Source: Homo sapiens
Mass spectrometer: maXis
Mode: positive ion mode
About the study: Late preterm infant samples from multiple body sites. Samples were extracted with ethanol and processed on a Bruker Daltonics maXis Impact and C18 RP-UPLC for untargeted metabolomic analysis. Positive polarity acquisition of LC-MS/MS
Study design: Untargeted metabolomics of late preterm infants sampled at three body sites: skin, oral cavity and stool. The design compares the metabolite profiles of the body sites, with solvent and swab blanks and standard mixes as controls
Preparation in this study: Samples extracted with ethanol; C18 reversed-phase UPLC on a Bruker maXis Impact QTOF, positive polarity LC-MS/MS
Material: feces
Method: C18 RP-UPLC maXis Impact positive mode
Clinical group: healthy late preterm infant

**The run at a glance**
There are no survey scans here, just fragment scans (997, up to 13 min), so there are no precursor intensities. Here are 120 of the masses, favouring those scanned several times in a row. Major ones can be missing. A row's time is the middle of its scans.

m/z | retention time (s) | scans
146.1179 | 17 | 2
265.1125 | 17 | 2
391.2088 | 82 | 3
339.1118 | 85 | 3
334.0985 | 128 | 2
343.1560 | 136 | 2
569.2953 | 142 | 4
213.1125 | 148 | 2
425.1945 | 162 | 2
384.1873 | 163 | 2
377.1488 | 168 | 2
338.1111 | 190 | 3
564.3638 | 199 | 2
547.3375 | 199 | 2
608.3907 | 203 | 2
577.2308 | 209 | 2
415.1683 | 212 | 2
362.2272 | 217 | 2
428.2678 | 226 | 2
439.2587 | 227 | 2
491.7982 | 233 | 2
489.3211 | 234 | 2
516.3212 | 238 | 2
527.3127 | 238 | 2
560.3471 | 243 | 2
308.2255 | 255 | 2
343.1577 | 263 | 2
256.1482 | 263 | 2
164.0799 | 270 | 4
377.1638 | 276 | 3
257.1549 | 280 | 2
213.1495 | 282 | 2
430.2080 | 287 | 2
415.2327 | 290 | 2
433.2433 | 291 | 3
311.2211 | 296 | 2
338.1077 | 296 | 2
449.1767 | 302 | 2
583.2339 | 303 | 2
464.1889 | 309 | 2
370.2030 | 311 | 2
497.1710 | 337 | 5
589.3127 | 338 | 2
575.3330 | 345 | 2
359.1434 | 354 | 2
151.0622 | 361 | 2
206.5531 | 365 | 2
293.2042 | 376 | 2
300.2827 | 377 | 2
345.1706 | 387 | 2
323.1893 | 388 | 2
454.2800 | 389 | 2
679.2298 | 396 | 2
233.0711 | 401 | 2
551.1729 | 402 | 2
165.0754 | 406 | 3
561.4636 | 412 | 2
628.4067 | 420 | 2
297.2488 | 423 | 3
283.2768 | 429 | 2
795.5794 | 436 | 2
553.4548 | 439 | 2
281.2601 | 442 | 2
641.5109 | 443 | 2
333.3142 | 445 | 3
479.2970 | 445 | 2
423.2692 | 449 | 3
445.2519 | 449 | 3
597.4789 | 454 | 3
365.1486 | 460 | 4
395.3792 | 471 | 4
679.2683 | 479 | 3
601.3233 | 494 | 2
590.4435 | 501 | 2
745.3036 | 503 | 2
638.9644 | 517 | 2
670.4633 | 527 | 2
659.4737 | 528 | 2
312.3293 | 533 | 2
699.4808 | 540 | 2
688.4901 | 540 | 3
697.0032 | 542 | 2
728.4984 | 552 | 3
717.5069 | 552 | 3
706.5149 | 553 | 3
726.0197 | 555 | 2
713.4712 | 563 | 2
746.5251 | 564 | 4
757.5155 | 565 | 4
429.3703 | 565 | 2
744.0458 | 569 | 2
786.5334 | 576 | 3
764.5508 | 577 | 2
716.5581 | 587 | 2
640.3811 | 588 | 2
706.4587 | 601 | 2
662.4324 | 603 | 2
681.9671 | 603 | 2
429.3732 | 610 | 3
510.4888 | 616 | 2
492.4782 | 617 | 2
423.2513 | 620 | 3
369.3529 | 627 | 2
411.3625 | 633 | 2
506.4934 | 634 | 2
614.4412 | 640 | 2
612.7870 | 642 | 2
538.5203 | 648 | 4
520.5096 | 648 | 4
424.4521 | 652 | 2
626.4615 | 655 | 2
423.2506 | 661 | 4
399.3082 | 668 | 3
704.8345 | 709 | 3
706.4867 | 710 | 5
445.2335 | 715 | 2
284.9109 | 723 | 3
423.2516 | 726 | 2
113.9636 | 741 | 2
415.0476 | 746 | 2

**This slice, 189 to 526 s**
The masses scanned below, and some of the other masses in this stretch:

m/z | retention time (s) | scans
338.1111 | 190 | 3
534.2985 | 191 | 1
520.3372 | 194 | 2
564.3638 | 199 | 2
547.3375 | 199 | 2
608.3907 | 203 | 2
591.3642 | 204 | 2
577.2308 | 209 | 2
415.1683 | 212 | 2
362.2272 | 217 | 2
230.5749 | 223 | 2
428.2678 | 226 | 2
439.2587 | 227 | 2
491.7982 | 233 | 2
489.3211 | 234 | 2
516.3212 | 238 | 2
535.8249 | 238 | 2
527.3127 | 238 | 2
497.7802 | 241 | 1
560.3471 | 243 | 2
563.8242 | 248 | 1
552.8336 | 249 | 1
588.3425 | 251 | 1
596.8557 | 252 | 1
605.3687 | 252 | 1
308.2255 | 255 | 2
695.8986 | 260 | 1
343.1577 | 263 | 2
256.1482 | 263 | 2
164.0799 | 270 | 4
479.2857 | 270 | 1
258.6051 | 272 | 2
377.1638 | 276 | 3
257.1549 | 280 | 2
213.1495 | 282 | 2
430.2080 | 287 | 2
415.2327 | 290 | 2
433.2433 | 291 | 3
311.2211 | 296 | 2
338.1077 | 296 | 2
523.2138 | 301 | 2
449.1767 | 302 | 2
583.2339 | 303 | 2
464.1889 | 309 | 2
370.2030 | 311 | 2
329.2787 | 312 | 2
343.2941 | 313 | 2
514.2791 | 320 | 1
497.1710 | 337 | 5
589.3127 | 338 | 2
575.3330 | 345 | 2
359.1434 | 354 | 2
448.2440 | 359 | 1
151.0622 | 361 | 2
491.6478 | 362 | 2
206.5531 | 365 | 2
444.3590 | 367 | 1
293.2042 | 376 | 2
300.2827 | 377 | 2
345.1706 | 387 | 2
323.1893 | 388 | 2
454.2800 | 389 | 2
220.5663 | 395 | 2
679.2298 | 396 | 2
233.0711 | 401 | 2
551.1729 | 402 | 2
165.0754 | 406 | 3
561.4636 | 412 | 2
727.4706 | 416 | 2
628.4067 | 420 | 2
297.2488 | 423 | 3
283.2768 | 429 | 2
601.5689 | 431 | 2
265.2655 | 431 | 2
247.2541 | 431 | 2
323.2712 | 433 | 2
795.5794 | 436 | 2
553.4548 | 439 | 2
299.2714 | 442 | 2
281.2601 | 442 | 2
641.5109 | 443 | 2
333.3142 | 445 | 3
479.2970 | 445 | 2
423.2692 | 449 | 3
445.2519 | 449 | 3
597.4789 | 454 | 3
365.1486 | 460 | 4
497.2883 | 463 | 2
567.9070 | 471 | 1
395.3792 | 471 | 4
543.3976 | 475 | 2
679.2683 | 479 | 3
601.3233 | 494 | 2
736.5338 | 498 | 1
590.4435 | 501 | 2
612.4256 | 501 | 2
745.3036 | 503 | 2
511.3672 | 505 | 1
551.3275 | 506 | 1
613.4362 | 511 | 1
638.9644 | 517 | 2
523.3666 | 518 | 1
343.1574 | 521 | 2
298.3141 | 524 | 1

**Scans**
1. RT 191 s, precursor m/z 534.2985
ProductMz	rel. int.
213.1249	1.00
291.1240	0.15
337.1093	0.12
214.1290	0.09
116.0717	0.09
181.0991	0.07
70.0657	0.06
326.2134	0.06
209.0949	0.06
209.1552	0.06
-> Ion C26H40N5O7+, likely [M+H]+ of C26H39N5O7; structure open. A better scan would help confirm this.
Annotated peaks: 326.2134: C21H28NO2+; 213.1249: C10H17N2O3+; 209.1552: C13H21O2+; 181.0991: C9H13N2O2+; 116.0717: C5H10NO2+; 70.0657: C4H8N+

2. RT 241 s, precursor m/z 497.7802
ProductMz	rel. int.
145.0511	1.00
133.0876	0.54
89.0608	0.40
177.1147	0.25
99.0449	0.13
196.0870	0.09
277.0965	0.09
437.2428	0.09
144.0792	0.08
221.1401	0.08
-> Small ions: 89.0608 C4H9O2+. Often a marker: 89.0608 (polyethylene glycol unit); isomers are possible.

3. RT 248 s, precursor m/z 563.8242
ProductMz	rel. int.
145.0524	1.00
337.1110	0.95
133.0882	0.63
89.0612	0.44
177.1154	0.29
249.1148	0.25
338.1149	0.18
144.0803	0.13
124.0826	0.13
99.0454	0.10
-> Small ions: 89.0612 C4H9O2+. Often a marker: 89.0612 (polyethylene glycol unit); isomers are possible.

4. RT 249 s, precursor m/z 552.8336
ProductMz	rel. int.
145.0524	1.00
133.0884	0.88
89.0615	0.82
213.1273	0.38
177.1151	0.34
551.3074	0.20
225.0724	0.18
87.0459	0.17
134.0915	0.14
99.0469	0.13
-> Small ions: 89.0615 C4H9O2+, 87.0459 C4H7O2+. Often a marker: 89.0615 (polyethylene glycol unit); isomers are possible.

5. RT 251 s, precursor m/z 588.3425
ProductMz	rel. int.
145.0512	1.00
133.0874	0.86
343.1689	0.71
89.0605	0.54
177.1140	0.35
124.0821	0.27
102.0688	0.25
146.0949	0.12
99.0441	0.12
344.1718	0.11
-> Small ions: 89.0605 C4H9O2+. Often a marker: 89.0605 (polyethylene glycol unit); isomers are possible.

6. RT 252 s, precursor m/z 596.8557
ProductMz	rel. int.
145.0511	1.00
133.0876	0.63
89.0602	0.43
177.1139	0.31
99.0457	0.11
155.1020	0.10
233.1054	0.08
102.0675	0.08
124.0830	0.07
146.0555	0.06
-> Small ions: 99.0457 C5H7O2+, 89.0602 C4H9O2+. Often a marker: 89.0602 (polyethylene glycol unit); isomers are possible.

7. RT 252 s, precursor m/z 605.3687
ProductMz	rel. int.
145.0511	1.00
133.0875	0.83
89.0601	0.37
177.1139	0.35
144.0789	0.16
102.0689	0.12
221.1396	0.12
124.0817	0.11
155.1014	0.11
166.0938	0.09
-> Small ions: 89.0601 C4H9O2+. Often a marker: 89.0601 (polyethylene glycol unit); isomers are possible.

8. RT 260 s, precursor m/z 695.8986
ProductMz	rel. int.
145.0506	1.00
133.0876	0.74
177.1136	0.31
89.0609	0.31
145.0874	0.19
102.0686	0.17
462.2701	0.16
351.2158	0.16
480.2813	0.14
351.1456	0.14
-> Small ions: 89.0609 C4H9O2+. Often a marker: 89.0609 (polyethylene glycol unit); isomers are possible.

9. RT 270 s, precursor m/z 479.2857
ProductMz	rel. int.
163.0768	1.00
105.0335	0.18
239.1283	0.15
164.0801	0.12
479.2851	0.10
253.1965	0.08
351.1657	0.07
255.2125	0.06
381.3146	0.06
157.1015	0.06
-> Tentative composition C27H43O5S+. Another ion of the same compound would help confirm this.
Annotated peaks: 381.3146: C27H41O+; 351.1657: C19H27O4S+; 239.1283: C13H19O4+; 163.0768: C10H11O2+; 157.1015: C12H13+; 105.0335: C7H5O+

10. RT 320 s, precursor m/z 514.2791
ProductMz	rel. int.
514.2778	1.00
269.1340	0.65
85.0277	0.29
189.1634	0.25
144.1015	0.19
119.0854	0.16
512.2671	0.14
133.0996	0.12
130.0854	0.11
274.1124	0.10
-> Candidate ion formulas, none certain: C22H45NO10P+ 0.23.

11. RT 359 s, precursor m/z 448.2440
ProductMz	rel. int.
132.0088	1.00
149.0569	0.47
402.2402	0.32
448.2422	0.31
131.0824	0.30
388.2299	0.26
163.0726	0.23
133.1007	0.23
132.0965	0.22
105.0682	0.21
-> Candidate ion formulas, none certain: C19H40NNaO7P+ 0.37. Mass differences fit CH2O2 to 402.2402.

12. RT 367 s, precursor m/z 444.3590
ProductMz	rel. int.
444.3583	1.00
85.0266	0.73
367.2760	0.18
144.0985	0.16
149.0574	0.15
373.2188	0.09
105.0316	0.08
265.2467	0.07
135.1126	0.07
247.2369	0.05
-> Not annotated.

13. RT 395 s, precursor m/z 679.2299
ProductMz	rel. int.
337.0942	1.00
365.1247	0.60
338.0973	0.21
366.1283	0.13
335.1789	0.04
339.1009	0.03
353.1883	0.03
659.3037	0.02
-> Candidate ion formulas, none certain: C32H39O16+ 0.31.

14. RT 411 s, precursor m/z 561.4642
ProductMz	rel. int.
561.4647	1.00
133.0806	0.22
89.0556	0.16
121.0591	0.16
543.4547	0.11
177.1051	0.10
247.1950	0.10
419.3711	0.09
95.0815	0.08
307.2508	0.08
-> Mass differences fit H2O to 543.4547.

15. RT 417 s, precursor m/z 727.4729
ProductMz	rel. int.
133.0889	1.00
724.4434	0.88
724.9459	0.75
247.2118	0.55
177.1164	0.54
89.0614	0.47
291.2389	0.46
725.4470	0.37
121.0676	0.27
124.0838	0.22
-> Small ions: 89.0614 C4H9O2+. Often a marker: 89.0614 (polyethylene glycol unit); isomers are possible.

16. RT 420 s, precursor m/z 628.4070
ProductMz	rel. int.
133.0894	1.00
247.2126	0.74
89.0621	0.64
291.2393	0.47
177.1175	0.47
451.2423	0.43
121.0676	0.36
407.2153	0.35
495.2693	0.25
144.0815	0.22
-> Small ions: 144.0815 C10H10N+.

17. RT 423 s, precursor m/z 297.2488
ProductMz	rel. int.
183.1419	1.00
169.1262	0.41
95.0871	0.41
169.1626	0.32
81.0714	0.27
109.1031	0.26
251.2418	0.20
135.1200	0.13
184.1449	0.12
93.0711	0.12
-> Mass differences fit CH2O2 to 251.2418. Small ions: 95.0871 C7H11+, 93.0711 C7H9+, 81.0714 C6H9+.

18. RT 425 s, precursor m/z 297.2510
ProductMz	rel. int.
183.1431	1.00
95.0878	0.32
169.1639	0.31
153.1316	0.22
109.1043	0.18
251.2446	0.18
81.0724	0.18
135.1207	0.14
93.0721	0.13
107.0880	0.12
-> Mass differences fit CH2O2 to 251.2446.

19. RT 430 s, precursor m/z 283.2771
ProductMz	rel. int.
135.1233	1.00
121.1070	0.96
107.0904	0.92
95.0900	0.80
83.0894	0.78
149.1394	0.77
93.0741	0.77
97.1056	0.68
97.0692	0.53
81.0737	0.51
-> Not annotated.

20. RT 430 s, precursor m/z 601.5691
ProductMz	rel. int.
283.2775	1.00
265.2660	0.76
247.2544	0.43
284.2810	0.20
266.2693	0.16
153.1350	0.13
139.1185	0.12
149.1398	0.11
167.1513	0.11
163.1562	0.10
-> Small ions: 163.1562 C6H19N4O+, 149.1398 C5H17N4O+.

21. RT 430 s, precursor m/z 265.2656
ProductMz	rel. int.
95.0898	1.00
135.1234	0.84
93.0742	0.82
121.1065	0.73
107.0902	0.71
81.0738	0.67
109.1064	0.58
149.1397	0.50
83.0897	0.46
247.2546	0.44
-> Tentative composition C17H33N2+. Some main peaks are unassigned, so the spectrum may be mixed.

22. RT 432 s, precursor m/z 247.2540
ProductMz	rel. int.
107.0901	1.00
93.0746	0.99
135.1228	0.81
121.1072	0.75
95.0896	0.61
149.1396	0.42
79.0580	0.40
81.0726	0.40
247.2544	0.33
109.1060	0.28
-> Not annotated.

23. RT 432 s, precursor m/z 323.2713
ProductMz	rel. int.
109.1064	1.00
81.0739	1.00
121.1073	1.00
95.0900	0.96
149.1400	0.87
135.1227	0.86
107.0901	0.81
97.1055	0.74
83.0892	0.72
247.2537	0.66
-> Not annotated.

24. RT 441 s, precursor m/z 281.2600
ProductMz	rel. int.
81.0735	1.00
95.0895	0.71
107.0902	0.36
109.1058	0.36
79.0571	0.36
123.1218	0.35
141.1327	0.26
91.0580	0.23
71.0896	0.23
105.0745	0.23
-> Unknown.

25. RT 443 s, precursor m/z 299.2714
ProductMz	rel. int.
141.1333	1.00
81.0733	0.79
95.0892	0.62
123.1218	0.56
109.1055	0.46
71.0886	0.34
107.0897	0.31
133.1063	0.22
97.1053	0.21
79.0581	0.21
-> Unknown.

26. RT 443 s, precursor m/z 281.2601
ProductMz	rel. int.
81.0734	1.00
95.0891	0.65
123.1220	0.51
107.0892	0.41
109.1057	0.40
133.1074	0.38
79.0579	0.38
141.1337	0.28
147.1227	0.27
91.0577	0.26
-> Unassigned.

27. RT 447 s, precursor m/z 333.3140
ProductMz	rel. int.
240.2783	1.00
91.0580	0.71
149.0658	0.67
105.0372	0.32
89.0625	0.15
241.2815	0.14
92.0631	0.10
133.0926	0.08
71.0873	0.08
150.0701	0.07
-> Small ions: 71.0873 C5H11+.

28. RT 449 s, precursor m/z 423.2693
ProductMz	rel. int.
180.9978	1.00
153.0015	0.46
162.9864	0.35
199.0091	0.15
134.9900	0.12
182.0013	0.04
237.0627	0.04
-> Candidate ion formulas, none certain: C23H39N2O3S+ 0.14.

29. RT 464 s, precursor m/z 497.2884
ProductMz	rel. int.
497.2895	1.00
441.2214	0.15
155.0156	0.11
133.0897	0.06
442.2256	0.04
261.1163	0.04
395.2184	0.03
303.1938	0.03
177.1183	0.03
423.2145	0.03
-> Mass differences fit C4H8 to 441.2214.

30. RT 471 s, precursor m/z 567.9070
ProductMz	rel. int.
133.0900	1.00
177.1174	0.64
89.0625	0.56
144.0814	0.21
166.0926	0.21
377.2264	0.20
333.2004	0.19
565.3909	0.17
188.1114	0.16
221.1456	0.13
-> Small ions: 144.0814 C10H10N+.

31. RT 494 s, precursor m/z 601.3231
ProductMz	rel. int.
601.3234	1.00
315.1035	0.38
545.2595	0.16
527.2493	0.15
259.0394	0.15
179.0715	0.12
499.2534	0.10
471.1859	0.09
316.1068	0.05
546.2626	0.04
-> Candidate ion formulas, none certain: C28H50NaO12+ 0.11. Mass differences fit C4H8 to 545.2595.

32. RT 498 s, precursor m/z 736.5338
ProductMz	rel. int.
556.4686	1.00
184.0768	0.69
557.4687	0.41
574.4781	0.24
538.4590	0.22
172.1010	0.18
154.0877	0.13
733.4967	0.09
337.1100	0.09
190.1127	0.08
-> Mass differences fit C6H10O5 to 574.4781, C6H12O6 to 556.4686.

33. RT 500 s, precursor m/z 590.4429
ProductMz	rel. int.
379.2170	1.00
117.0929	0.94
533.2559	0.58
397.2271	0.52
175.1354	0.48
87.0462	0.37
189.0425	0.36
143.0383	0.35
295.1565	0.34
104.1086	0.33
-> Small ions: 117.0929 C6H13O2+, 104.1086 C5H14NO+. Often a marker: 104.1086 (choline); isomers are possible.

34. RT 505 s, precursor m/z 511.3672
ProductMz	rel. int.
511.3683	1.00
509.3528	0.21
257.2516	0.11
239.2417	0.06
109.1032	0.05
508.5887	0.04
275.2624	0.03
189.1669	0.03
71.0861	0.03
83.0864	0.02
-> Small ions: 83.0864 C6H11+, 71.0861 C5H11+.

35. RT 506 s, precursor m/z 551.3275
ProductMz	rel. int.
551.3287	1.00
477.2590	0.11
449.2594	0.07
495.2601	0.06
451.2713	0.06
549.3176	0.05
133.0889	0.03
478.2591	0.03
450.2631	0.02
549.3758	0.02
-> Ion C33H44FN2O4+, likely [M+H]+ of C33H43FN2O4; structure open. A better scan would help confirm this.
Annotated peaks: 551.3287: C33H44FN2O4+ precursor; 477.2590: C29H34FN2O3+
Possible structures for C33H43FN2O4 [M+H]+ (probability): Cc1nc2c(cc(C3CCC(C)(C)CC3)n2C)c(-c2cc(F)c3c(c2C)CCCO3)c1C(OC(C)(C)C)C(=O)O: 27%; other: 73%

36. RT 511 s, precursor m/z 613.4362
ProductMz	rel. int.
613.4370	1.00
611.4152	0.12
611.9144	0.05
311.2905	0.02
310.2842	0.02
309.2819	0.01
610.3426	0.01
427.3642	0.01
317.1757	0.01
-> Tentative composition C32H62NaO9+. Another ion of the same compound would help confirm this.

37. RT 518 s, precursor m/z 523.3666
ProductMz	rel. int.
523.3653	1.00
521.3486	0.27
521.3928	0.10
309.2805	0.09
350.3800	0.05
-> Tentative composition C28H52NaO7+. A better scan would help confirm this.

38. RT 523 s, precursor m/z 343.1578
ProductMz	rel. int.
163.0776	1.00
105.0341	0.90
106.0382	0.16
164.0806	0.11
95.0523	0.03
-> The ion is C20H23O5+. A better scan would help confirm this. Some main peaks are unassigned, so the spectrum may be mixed.

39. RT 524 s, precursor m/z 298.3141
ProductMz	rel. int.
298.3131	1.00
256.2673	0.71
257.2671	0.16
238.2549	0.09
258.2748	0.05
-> The ion is C19H40NO+. A better scan would help confirm this.

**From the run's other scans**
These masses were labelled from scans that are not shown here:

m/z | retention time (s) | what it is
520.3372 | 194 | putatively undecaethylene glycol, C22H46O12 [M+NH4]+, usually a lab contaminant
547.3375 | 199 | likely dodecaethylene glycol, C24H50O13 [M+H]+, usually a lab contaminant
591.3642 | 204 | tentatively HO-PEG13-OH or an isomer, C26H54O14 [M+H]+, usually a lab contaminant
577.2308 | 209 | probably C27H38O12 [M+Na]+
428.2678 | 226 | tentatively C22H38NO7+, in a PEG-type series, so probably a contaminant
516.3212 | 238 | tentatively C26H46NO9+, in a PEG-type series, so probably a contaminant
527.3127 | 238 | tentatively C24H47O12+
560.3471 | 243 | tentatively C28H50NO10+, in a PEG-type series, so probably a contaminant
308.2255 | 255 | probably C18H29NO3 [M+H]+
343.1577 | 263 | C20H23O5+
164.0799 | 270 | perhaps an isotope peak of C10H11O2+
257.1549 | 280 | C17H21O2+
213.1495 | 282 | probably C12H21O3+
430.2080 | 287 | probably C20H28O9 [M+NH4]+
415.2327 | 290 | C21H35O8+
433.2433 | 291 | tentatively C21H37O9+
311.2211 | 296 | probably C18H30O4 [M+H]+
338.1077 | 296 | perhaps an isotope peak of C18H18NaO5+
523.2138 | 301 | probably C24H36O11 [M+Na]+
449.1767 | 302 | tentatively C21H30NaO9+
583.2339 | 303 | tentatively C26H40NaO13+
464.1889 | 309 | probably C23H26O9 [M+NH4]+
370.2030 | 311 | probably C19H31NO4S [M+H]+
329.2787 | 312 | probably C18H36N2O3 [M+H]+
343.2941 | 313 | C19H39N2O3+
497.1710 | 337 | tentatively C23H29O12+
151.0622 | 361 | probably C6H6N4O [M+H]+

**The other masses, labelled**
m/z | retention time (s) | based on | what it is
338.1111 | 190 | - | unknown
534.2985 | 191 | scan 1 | probably C26H39N5O7 [M+H]+
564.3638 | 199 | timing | probably [M+NH4]+ of the molecule that gives 547.3375 (likely dodecaethylene glycol), usually a lab contaminant
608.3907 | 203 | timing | probably [M+NH4]+ of the molecule that gives 591.3642 (tentatively HO-PEG13-OH or an isomer), usually a lab contaminant
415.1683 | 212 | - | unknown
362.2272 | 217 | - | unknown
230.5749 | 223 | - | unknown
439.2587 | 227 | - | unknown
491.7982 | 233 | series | likely a PEG-type polymer or detergent, one of a series with steps of C2H4O
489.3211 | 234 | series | likely a PEG-type polymer or detergent, one of a series with steps of C2H4O
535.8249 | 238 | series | likely a PEG-type polymer or detergent, one of a series with steps of C2H4O
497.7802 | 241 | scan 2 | unknown
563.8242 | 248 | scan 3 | unknown
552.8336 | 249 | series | likely a PEG-type polymer or detergent, one of a series with steps of C2H4O
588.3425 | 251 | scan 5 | unknown
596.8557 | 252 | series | likely a PEG-type polymer or detergent, one of a series with steps of C2H4O
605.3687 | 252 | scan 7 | unknown
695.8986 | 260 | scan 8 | unknown
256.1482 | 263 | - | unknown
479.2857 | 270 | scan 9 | tentatively C27H43O5S+
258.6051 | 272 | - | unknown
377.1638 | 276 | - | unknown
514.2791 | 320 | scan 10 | unknown
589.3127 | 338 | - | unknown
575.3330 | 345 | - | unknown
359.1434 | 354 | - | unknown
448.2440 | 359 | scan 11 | unknown
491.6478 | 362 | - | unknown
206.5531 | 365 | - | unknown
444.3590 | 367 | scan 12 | unknown
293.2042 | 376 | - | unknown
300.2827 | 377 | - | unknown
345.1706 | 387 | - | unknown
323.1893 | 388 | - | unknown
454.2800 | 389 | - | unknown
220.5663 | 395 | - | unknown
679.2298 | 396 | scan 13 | unknown
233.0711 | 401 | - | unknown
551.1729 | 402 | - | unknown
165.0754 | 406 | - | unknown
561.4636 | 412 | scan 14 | unknown
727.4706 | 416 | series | likely a PEG-type polymer or detergent, one of a series with steps of C2H4O
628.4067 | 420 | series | likely a PEG-type polymer or detergent, one of a series with steps of C2H4O
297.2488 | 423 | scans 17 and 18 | unknown
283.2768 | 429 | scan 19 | unknown
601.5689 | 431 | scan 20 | unknown
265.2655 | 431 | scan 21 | tentatively C17H33N2+ (the spectrum may be mixed)
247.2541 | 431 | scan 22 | unknown
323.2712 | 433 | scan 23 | unknown
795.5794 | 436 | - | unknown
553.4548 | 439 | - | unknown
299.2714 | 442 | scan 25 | unknown
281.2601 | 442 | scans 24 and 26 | unknown
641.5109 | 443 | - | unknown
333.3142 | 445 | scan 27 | unknown
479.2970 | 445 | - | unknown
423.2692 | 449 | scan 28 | unknown
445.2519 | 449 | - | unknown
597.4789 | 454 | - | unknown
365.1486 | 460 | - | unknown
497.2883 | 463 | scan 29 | unknown
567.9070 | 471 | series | likely a PEG-type polymer or detergent, one of a series with steps of C2H4O
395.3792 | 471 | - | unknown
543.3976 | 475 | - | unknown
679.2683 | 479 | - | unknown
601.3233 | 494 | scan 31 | unknown
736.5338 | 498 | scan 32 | unknown
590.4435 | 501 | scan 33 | unknown
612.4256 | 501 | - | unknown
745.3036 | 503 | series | likely a PEG-type polymer or detergent, one of a series with steps of C2H4O
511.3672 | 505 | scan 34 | unknown
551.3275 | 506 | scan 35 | probably C33H43FN2O4 [M+H]+
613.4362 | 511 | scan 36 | tentatively C32H62NaO9+
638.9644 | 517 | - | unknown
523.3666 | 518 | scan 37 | tentatively C28H52NaO7+
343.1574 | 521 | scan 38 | probably C20H23O5+ (the spectrum may be mixed)
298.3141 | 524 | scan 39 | probably C19H40NO+

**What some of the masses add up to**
- At 199 s, 2 masses probably come from one molecule, likely dodecaethylene glycol (C24H50O13), usually a lab contaminant: 547.3375 [M+H]+ and 564.3638 [M+NH4]+.
- At 204 s, 2 masses probably come from one molecule, tentatively HO-PEG13-OH or an isomer (C26H54O14), usually a lab contaminant: 591.3642 [M+H]+ and 608.3907 [M+NH4]+.